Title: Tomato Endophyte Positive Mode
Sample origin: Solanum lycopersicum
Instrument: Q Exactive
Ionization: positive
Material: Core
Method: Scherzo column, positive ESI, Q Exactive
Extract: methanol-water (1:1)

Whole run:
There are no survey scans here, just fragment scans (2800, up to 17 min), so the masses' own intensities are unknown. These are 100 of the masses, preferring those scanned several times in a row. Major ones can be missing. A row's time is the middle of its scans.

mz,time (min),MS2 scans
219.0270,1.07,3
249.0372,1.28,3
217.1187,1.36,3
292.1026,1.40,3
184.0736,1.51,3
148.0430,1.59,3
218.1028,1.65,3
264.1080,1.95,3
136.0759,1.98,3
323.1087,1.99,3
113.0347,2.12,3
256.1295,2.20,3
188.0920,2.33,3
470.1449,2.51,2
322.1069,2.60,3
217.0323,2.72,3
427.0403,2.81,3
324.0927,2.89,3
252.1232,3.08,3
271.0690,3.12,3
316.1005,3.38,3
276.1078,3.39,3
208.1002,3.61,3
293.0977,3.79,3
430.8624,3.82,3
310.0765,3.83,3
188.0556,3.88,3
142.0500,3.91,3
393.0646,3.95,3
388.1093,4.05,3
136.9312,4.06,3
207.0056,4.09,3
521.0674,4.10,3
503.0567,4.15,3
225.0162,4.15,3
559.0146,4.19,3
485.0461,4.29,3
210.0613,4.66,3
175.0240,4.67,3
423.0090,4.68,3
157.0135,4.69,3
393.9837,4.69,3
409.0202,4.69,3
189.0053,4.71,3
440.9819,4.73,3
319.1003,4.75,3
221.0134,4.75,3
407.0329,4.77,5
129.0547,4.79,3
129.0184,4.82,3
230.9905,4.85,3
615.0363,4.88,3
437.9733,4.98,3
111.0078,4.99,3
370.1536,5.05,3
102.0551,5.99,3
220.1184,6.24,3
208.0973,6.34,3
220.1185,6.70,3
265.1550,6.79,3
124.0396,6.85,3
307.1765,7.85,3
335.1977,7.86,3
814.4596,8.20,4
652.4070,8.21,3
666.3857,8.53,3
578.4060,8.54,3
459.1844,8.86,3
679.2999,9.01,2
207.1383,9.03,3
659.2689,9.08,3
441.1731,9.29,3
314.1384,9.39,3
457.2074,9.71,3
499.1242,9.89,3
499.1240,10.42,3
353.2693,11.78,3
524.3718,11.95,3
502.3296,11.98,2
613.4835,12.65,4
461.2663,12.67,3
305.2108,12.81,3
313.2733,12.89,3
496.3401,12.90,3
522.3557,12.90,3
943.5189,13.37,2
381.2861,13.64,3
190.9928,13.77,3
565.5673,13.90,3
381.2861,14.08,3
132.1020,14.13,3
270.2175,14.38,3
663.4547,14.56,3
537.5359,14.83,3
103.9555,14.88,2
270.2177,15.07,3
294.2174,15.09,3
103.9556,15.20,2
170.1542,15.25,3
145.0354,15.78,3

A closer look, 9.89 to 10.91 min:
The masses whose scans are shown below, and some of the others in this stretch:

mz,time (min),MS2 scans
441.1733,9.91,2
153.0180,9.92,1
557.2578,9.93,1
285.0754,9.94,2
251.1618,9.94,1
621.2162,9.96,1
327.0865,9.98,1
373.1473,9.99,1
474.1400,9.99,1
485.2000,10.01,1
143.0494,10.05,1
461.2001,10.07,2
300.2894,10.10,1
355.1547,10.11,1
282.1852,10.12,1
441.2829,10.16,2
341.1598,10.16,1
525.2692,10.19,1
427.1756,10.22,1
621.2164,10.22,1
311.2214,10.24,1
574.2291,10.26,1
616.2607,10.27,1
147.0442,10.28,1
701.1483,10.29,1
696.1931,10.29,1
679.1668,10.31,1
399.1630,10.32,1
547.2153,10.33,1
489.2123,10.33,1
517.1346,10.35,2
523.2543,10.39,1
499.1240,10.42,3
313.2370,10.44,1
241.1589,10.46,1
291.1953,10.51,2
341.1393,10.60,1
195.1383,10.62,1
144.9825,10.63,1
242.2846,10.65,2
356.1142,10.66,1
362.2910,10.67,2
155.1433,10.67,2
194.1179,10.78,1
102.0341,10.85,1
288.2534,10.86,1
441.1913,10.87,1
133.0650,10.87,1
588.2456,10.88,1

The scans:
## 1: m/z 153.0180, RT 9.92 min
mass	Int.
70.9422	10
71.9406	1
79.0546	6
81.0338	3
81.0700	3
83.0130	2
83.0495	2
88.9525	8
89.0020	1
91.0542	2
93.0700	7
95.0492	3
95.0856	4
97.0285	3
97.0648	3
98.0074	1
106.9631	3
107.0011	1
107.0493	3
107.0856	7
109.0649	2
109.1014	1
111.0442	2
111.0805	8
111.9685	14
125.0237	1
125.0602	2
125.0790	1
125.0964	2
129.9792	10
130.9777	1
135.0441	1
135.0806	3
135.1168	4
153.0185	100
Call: Tentative composition C7H5O4+. Possibly formed in the source.

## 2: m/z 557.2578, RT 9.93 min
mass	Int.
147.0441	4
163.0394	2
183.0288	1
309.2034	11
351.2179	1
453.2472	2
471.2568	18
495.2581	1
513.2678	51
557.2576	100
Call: C25H42NaO12+; most likely C25H42O12 as [M+Na]+. No structure assigned. Confidence 0.86.
Assigned peaks: 557.2576: C25H42NaO12+ precursor; 513.2678: C24H42NaO10+ (loss of CO2); 471.2568: C22H40NaO9+ (loss of C3H2O3); 309.2034: C16H30NaO4+; 147.0441: C9H7O2+

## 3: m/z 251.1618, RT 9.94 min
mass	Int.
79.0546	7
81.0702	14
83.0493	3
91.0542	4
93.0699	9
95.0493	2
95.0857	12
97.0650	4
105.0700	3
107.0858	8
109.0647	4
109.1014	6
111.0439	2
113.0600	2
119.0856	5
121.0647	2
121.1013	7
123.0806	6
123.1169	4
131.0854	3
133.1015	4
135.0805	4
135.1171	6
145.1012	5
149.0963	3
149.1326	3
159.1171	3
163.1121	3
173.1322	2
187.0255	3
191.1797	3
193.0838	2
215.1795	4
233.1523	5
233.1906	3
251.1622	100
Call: Tentative composition C13H24NaO3+. Possibly formed in the source. Confidence 0.52.
Assigned peaks: 251.1622: C13H24NaO3+ precursor; 233.1523: C13H22NaO2+ (loss of H2O); 193.0838: C9H14NaO3+ (loss of C4H10); 173.1322: C13H17+; 163.1121: C11H15O+; 159.1171: C12H15+; 149.1326: C11H17+; 149.0963: C10H13O+; 145.1012: C11H13+; 135.1171: C10H15+; 135.0805: C9H11O+; 133.1015: C10H13+; 131.0854: C10H11+; 123.1169: C9H15+ (loss of C4H9NaO3); 123.0806: C8H11O+; 121.1013: C9H13+; 121.0647: C8H9O+; 119.0856: C9H11+; 113.0600: C6H9O2+ (loss of C7H15NaO); 111.0439: C6H7O2+; 109.1014: C8H13+ (loss of C5H11NaO3); 109.0647: C7H9O+; 107.0858: C8H11+; 105.0700: C8H9+; 97.0650: C6H9O+ (loss of C7H15NaO2); 95.0857: C7H11+ (loss of C6H13NaO3); 95.0493: C6H7O+; 93.0699: C7H9+; 91.0542: C7H7+; 83.0493: C5H7O+ (loss of C8H17NaO2); 81.0702: C6H9+ (loss of C7H15NaO3); 79.0546: C6H7+

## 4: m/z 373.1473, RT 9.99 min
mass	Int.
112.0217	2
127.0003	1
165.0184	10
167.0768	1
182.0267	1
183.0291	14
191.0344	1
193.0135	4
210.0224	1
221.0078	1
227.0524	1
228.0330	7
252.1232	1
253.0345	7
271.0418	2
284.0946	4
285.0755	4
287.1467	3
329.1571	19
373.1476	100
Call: Tentative composition C15H26NaO9+. Confidence 0.79.
Assigned peaks: 373.1476: C15H26NaO9+ precursor; 329.1571: C14H26NaO7+ (loss of CO2); 287.1467: C12H24NaO6+ (loss of C3H2O3); 271.0418: C9H12NaO8+ (loss of C6H14O); 227.0524: C8H12NaO6+ (loss of C7H14O3); 193.0135: C9H5O5+; 191.0344: C10H7O4+; 183.0291: C8H7O5+; 165.0184: C8H5O4+; 127.0003: C3H4NaO4+

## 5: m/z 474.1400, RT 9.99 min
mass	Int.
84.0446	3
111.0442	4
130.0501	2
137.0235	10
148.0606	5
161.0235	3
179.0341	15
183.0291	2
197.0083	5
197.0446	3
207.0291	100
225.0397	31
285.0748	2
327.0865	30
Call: Tentative composition C23H24NO10+. Confidence 0.82.
Assigned peaks: 327.0865: C18H15O6+ (loss of C5H9NO4); 225.0397: C10H9O6+; 207.0291: C10H7O5+; 197.0083: C8H5O6+; 179.0341: C9H7O4+; 148.0606: C5H10NO4+; 137.0235: C7H5O3+

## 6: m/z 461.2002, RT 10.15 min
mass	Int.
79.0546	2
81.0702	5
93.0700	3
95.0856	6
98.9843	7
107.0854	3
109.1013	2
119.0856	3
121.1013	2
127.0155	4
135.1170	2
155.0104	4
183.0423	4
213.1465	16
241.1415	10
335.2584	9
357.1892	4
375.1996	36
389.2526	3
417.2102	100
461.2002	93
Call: Tentative composition C19H34NaO11+. Confidence 0.67.
Assigned peaks: 461.2002: C19H34NaO11+ precursor; 417.2102: C18H34NaO9+ (loss of CO2); 375.1996: C16H32NaO8+ (loss of C3H2O3); 357.1892: C16H30NaO7+ (loss of C3H4O4); 241.1415: C11H22NaO4+; 213.1465: C10H22NaO3+; 95.0856: C7H11+; 81.0702: C6H9+

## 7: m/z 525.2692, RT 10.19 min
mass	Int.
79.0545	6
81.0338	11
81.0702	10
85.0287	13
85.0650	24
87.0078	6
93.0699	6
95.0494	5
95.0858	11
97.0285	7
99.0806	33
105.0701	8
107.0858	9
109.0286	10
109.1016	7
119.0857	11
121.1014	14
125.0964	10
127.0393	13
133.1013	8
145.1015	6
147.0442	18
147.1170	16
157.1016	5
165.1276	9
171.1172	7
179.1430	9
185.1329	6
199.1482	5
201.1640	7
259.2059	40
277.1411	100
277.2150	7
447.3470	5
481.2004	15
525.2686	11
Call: Composition C27H41O10+; not identified further. Confidence 0.96.
Assigned peaks: 525.2686: C27H41O10+ precursor; 259.2059: C18H27O+; 201.1640: C15H21+; 199.1482: C15H19+; 185.1329: C14H17+; 179.1430: C12H19O+; 171.1172: C13H15+; 165.1276: C11H17O+; 157.1016: C12H13+; 147.1170: C11H15+; 147.0442: C9H7O2+; 145.1015: C11H13+; 133.1013: C10H13+; 127.0393: C6H7O3+; 125.0964: C8H13O+; 121.1014: C9H13+; 119.0857: C9H11+; 109.1016: C8H13+; 109.0286: C6H5O2+; 107.0858: C8H11+; 105.0701: C8H9+; 99.0806: C6H11O+; 97.0285: C5H5O2+; 95.0858: C7H11+; 95.0494: C6H7O+; 93.0699: C7H9+; 87.0078: C3H3O3+; 85.0650: C5H9O+; 85.0287: C4H5O2+; 81.0702: C6H9+; 81.0338: C5H5O+; 79.0545: C6H7+

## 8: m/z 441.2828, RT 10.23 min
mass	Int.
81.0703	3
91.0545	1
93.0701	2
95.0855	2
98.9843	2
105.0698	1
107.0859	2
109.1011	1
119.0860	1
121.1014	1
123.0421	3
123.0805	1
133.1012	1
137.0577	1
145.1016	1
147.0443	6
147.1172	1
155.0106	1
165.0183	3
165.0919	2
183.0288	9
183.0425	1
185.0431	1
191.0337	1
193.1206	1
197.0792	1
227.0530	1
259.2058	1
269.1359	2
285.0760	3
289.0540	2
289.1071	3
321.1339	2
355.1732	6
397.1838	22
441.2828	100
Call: Low-mass fragments fit 165.0919 C10H13O2+, 133.1012 C10H13+, 107.0859 C8H11+, 95.0855 C7H11+, 93.0701 C7H9+, 91.0545 C7H7+, 81.0703 C6H9+.

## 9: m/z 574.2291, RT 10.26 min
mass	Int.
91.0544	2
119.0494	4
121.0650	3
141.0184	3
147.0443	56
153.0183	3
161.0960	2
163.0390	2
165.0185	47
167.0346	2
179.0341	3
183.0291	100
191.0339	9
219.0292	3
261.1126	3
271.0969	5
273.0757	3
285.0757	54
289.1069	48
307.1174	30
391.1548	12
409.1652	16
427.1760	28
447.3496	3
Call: Candidate ion formulas, none certain: C29H36NO11+ 0.71. If C29H36NO11+: assigned ions: 427.1760 C24H27O7+, 409.1652 C24H25O6+, 391.1548 C24H23O5+, 307.1174 C16H19O6+, 289.1069 C16H17O5+, 285.0757 C16H13O5+, 271.0969 C16H15O4+, 191.0339 C10H7O4+, 183.0291 C8H7O5+, 165.0185 C8H5O4+, 147.0443 C9H7O2+, 119.0494 C8H7O+.

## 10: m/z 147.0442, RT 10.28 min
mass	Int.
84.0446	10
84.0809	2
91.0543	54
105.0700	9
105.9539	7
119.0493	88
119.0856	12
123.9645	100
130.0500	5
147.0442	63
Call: Composition C9H7O2+; not identified further. Confidence 1.00.
Assigned peaks: 147.0442: C9H7O2+ precursor; 119.0493: C8H7O+ (loss of CO); 91.0543: C7H7+ (loss of C2O2)

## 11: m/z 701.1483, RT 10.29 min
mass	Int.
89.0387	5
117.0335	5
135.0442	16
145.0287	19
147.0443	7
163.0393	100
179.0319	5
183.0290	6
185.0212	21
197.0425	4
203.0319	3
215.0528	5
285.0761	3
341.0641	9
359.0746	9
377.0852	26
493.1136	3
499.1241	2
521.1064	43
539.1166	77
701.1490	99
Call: Tentatively 3,4,5-tricaffeoylquinic acid, O=C(C=Cc1ccc(O)c(O)c1)OC1CC(O)(C(=O)O)CC(OC(=O)C=Cc2ccc(O)c(O)c2)C1OC(=O)C=Cc1ccc(O)c(O)c1 (C34H30O15, [M+Na]+). Confidence 0.50. Likely class: Organooxygen compounds.
Assigned peaks: 701.1490: C34H30NaO15+ precursor; 539.1166: C25H24NaO12+ (loss of C9H6O3); 377.0852: C16H18NaO9+; 359.0746: C16H16NaO8+; 341.0641: C16H14NaO7+; 215.0528: C7H12NaO6+; 185.0212: C9H6NaO3+; 183.0290: C8H7O5+; 179.0319: C7H8NaO4+; 163.0393: C9H7O3+; 147.0443: C9H7O2+; 145.0287: C9H5O2+; 135.0442: C8H7O2+; 117.0335: C8H5O+; 89.0387: C7H5+
Candidates for C34H30O15 [M+Na]+, with the chance of each: 3,4,5-tricaffeoylquinic acid, O=C(C=Cc1ccc(O)c(O)c1)OC1CC(O)(C(=O)O)CC(OC(=O)C=Cc2ccc(O)c(O)c2)C1OC(=O)C=Cc1ccc(O)c(O)c1 0.50; 1,3,5-Tricaffeoylquinic acid, O=C(C=Cc1ccc(O)c(O)c1)OC1CC(OC(=O)C=Cc2ccc(O)c(O)c2)(C(=O)O)CC(OC(=O)C=Cc2ccc(O)c(O)c2)C1O 0.11; O=C(C=Cc1ccc(O)c(O)c1)OC1CC(OC(=O)C=Cc2ccc(O)c(O)c2)(C(=O)O)CC(O)C1OC(=O)C=Cc1ccc(O)c(O)c1 0.05; O=C(C=Cc1ccc(O)c(O)c1)OC1CCC(O)(C(=O)O)C(OC(=O)C=Cc2ccc(O)c(O)c2)C1OC(=O)C=Cc1ccc(O)c(O)c1 0.05; not listed 0.29

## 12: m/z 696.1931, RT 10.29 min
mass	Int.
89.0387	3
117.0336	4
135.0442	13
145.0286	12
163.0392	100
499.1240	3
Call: Comes out with scan 11, and the two masses fit one molecule, C34H30O15, as [M+Na]+ there and [M+NH4]+ here. Neutral formula C34H30O15 ([M+NH4]+); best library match 3,4,5-tricaffeoylquinic acid, SMILES O=C(C=Cc1ccc(O)c(O)c1)OC1CC(O)(C(=O)O)CC(OC(=O)C=Cc2ccc(O)c(O)c2)C1OC(=O)C=Cc1ccc(O)c(O)c1. Belongs to Organic oxygen compounds / Organooxygen compounds.
Assigned peaks: 499.1240: C25H23O11+ (loss of C9H11NO4); 163.0392: C9H7O3+ caffeoyl acylium; 145.0286: C9H5O2+; 135.0442: C8H7O2+ from *C=Cc1ccc(O)c(O)c1; 117.0336: C8H5O+; 89.0387: C7H5+

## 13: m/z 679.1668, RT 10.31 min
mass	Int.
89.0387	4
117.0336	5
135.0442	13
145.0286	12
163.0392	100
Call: Appears at about the same time as scan 12, and together they fit one molecule, C34H30O15, as [M+NH4]+ there and [M+H]+ here. So this ion is probably C34H31O15+.
Assigned peaks: 163.0392: C9H7O3+; 145.0286: C9H5O2+; 135.0442: C8H7O2+; 117.0336: C8H5O+
Candidates for C34H30O15 [M+H]+, with the chance of each: 1,3,5-Tricaffeoylquinic acid, O=C(C=Cc1ccc(O)c(O)c1)OC1CC(OC(=O)C=Cc2ccc(O)c(O)c2)(C(=O)O)CC(OC(=O)C=Cc2ccc(O)c(O)c2)C1O 0.25; 3,4,5-tricaffeoylquinic acid, O=C(C=Cc1ccc(O)c(O)c1)OC1CC(O)(C(=O)O)CC(OC(=O)C=Cc2ccc(O)c(O)c2)C1OC(=O)C=Cc1ccc(O)c(O)c1 0.24; O=C(C=Cc1ccc(O)c(O)c1)OC1CC(OC(=O)C=Cc2ccc(O)c(O)c2)(C(=O)O)CC(O)C1OC(=O)C=Cc1ccc(O)c(O)c1 0.07; O=C(C=Cc1ccc(O)c(O)c1)OC1CCC(O)(C(=O)O)C(OC(=O)C=Cc2ccc(O)c(O)c2)C1OC(=O)C=Cc1ccc(O)c(O)c1 0.04; not listed 0.40

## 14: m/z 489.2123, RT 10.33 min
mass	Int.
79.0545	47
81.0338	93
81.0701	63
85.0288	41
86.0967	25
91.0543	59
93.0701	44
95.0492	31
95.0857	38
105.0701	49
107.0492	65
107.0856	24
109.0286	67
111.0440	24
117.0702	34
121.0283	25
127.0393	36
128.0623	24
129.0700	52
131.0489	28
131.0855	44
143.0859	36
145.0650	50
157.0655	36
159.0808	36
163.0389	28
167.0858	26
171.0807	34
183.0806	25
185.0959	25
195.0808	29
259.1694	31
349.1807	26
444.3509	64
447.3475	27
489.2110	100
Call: Low-mass fragments fit 143.0859 C11H11+, 131.0855 C10H11+, 129.0700 C10H9+, 127.0393 C6H7O3+, 117.0702 C9H9+, 109.0286 C6H5O2+, 107.0856 C8H11+, 107.0492 C7H7O+, 105.0701 C8H9+, 95.0857 C7H11+, 95.0492 C6H7O+, 93.0701 C7H9+, 91.0543 C7H7+, 86.0967 C5H12N+, 85.0288 C4H5O2+, 81.0701 C6H9+, 81.0338 C5H5O+, 79.0545 C6H7+.

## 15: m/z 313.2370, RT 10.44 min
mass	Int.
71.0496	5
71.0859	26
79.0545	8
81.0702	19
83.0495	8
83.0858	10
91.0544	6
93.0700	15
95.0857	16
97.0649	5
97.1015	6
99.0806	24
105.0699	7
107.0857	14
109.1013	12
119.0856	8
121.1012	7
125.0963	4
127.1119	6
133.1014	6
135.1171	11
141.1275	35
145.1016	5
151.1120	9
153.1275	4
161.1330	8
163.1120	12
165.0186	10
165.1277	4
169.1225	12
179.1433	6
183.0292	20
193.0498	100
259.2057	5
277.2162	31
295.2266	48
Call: Composition C18H33O4+; not identified further. Confidence 1.00.
Assigned peaks: 295.2266: C18H31O3+ (loss of H2O); 277.2162: C18H29O2+ (loss of 2 H2O); 259.2057: C18H27O+ (loss of 3 H2O); 179.1433: C12H19O+ (loss of C6H14O3); 169.1225: C10H17O2+ (loss of C8H16O2); 165.1277: C11H17O+ (loss of C7H16O3); 163.1120: C11H15O+; 161.1330: C12H17+; 153.1275: C10H17O+ (loss of C8H16O3); 151.1120: C10H15O+ (loss of C8H18O3); 145.1016: C11H13+; 141.1275: C9H17O+ (loss of C9H16O3); 135.1171: C10H15+ (loss of C8H18O4); 133.1014: C10H13+; 127.1119: C8H15O+ (loss of C10H18O3); 125.0963: C8H13O+ (loss of C10H20O3); 121.1012: C9H13+ (loss of C9H20O4); 119.0856: C9H11+; 109.1013: C8H13+; 107.0857: C8H11+; 105.0699: C8H9+; 99.0806: C6H11O+; 97.1015: C7H13+; 97.0649: C6H9O+; 95.0857: C7H11+; 93.0700: C7H9+; 91.0544: C7H7+; 83.0858: C6H11+; 83.0495: C5H7O+; 81.0702: C6H9+; 79.0545: C6H7+; 71.0859: C5H11+; 71.0496: C4H7O+

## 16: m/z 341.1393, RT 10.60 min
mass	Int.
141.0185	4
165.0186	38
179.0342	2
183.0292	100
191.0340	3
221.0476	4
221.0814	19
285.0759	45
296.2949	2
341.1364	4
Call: [M+H]+ of C20H20O5; probably 6-Prenylnaringenin, CC(C)=CCc1c(O)cc2c(c1O)C(=O)CC(c1ccc(O)cc1)O2 or a near isomer. Confidence 0.89. Likely class: Flavonoids.
Assigned peaks: 341.1364: C20H21O5+ precursor; 285.0759: C16H13O5+ (loss of C4H8); 221.0814: C12H13O4+ (loss of C8H8O); 183.0292: C8H7O5+ (loss of C12H14); 165.0186: C8H5O4+ (loss of C12H16O); 141.0185: C6H5O4+

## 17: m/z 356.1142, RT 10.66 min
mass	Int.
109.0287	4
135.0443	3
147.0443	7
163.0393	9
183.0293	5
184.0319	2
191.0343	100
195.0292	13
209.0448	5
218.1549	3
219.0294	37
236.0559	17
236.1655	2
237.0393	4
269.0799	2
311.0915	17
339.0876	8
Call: [M+H]+ of C19H17NO6; a weak lead is O=C1CCC(c2c(O)cc3c(c2O)C(=O)CC(c2ccc(O)cc2)O3)N1 or something close to it. Confidence 0.52. Likely class: Flavonoids.
Assigned peaks: 339.0876: C19H15O6+ (loss of NH3); 311.0915: C18H15O5+ (loss of CH3NO); 236.0559: C11H10NO5+ (loss of C8H8O); 219.0294: C11H7O5+ (loss of C8H11NO); 209.0448: C10H9O5+ (loss of C9H9NO); 195.0292: C9H7O5+ (loss of C10H11NO); 191.0343: C10H7O4+ (loss of C9H11NO2); 183.0293: C8H7O5+ (loss of C11H11NO); 163.0393: C9H7O3+ (loss of C10H11NO3); 147.0443: C9H7O2+
Candidates for C19H17NO6 [M+H]+, with the chance of each: O=C1CCC(c2c(O)cc3c(c2O)C(=O)CC(c2ccc(O)cc2)O3)N1 0.31; O=C1CCC(c2c(O)cc(O)c3c2OC(c2ccc(O)cc2)CC3=O)N1 0.19; not listed 0.50

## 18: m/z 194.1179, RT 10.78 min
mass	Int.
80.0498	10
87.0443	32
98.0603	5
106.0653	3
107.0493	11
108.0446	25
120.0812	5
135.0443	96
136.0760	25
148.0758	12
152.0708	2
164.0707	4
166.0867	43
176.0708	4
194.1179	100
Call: C11H16NO2+; most likely C11H15NO2 as [M+H]+. No structure assigned. Confidence 0.85.
Assigned peaks: 194.1179: C11H16NO2+ precursor; 166.0867: C9H12NO2+ (loss of C2H4); 164.0707: C9H10NO2+ (loss of C2H6); 148.0758: C9H10NO+ (loss of C2H6O); 136.0760: C8H10NO+ (loss of C3H6O); 135.0443: C8H7O2+ (loss of C3H9N); 120.0812: C8H10N+ (loss of C3H6O2); 108.0446: C6H6NO+ (loss of C5H10O); 107.0493: C7H7O+ (loss of C4H9NO); 98.0603: C5H8NO+ (loss of C6H8O); 87.0443: C4H7O2+ (loss of C7H9N); 80.0498: C5H6N+ (loss of C6H10O2)
Candidates, with the chance of each: isoproterenol, CC(C)NCC(O)c1ccc(O)c(O)c1 as [M+H-H2O]+ 0.05; 2-phenyl-2-(propylamino)acetic acid, CCCNC(C(=O)O)c1ccccc1 as [M+H]+ 0.05; 2-phenyl-2-(propan-2-ylamino)acetic acid, CC(C)NC(C(=O)O)c1ccccc1 as [M+H]+ 0.03; not listed 0.87

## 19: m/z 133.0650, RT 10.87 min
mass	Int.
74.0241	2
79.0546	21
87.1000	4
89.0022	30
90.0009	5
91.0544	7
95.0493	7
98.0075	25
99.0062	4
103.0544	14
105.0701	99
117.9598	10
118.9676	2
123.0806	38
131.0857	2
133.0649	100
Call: C9H9O+; most likely C9H10O2 as [M+H-H2O]+. No structure assigned. Confidence 0.92. Likely class: Benzene and substituted derivatives. A better scan would help confirm this.
Assigned peaks: 133.0649: C9H9O+ precursor; 105.0701: C8H9+ (loss of CO); 103.0544: C8H7+ (loss of CH2O); 95.0493: C6H7O+ (loss of C3H2); 91.0544: C7H7+ (loss of C2H2O); 79.0546: C6H7+ (loss of C3H2O)
Candidates for C9H10O2 [M+H-H2O]+, with the chance of each: 3,5-dimethylbenzoic acid, Cc1cc(C)cc(C(=O)O)c1 0.33; 4-ethylbenzoic-acid, CCc1ccc(C(=O)O)cc1 0.10; 3,4-Dimethylbenzoic acid, Cc1ccc(C(=O)O)cc1C 0.10; not listed 0.47

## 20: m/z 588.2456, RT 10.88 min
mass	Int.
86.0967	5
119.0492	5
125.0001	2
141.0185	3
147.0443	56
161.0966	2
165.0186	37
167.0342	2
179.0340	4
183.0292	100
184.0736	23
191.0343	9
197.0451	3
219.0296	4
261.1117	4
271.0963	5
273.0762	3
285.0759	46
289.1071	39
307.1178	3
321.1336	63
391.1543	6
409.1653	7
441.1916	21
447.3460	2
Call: Candidate ion formulas, none certain: C30H38NO11+ 0.51. If C30H38NO11+: assigned product ions: 441.1916 C25H29O7+, 409.1653 C24H25O6+, 391.1543 C24H23O5+, 321.1336 C17H21O6+, 289.1071 C16H17O5+, 285.0759 C16H13O5+, 271.0963 C16H15O4+, 191.0343 C10H7O4+, 183.0292 C8H7O5+, 179.0340 C9H7O4+, 165.0186 C8H5O4+, 147.0443 C9H7O2+, 119.0492 C8H7O+.

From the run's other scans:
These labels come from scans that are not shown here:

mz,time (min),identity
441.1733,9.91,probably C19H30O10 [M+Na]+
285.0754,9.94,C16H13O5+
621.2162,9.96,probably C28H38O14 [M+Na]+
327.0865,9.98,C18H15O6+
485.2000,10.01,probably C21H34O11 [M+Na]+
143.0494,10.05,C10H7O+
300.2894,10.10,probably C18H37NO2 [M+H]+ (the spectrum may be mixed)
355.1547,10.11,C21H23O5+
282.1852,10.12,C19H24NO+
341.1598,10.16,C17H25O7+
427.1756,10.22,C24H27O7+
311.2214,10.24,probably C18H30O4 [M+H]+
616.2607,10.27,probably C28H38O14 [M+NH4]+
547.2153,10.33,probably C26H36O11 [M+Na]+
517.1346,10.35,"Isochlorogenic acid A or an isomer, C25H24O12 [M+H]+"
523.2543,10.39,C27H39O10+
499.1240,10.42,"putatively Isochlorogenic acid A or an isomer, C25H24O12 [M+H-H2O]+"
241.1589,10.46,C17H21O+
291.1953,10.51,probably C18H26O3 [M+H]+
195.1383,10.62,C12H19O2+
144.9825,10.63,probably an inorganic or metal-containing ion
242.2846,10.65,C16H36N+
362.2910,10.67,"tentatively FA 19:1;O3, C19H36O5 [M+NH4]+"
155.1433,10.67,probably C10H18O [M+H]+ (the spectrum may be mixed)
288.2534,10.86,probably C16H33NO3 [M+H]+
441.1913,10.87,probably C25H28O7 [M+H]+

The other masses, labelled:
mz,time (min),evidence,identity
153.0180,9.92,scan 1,tentatively C7H5O4+
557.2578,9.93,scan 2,probably C25H42O12 [M+Na]+
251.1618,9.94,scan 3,tentatively C13H24NaO3+
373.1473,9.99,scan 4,tentatively C15H26NaO9+
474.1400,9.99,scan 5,tentatively C23H24NO10+
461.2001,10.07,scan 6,tentatively C19H34NaO11+
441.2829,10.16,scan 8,unassigned
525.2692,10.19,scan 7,C27H41O10+
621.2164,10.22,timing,probably [M+Na]+ of the molecule that gives 616.2607 (C28H38O14)
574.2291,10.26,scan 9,unassigned
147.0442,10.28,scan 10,C9H7O2+
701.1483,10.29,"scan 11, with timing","probably [M+Na]+ of the molecule that gives 696.1931 (putatively 3,4,5-tricaffeoylquinic acid)"
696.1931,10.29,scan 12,"putatively 3,4,5-tricaffeoylquinic acid, C34H30O15 [M+NH4]+"
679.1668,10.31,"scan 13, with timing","probably [M+H]+ of the molecule that gives 696.1931 (putatively 3,4,5-tricaffeoylquinic acid)"
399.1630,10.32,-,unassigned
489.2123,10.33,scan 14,unassigned
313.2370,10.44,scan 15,C18H33O4+
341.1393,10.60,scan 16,"likely 6-Prenylnaringenin or an isomer, C20H20O5 [M+H]+"
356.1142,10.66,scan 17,"tentatively O=C1CCC(c2c(O)cc3c(c2O)C(=O)CC(c2ccc(O)cc2)O3)N1 or an isomer, C19H17NO6 [M+H]+"
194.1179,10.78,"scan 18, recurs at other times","probably C11H15NO2 [M+H]+ (perhaps background, or a peak's tail)"
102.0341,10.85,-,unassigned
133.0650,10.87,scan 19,probably C9H10O2 [M+H-H2O]+
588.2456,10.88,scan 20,unassigned

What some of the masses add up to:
- At 10.27 min, 2 masses probably come from one molecule, C28H38O14: 616.2607 [M+NH4]+ and 621.2164 [M+Na]+.
- At 10.29 min, 3 masses probably come from one molecule, putatively 3,4,5-tricaffeoylquinic acid (C34H30O15): 696.1931 [M+NH4]+, 679.1668 [M+H]+ and 701.1483 [M+Na]+.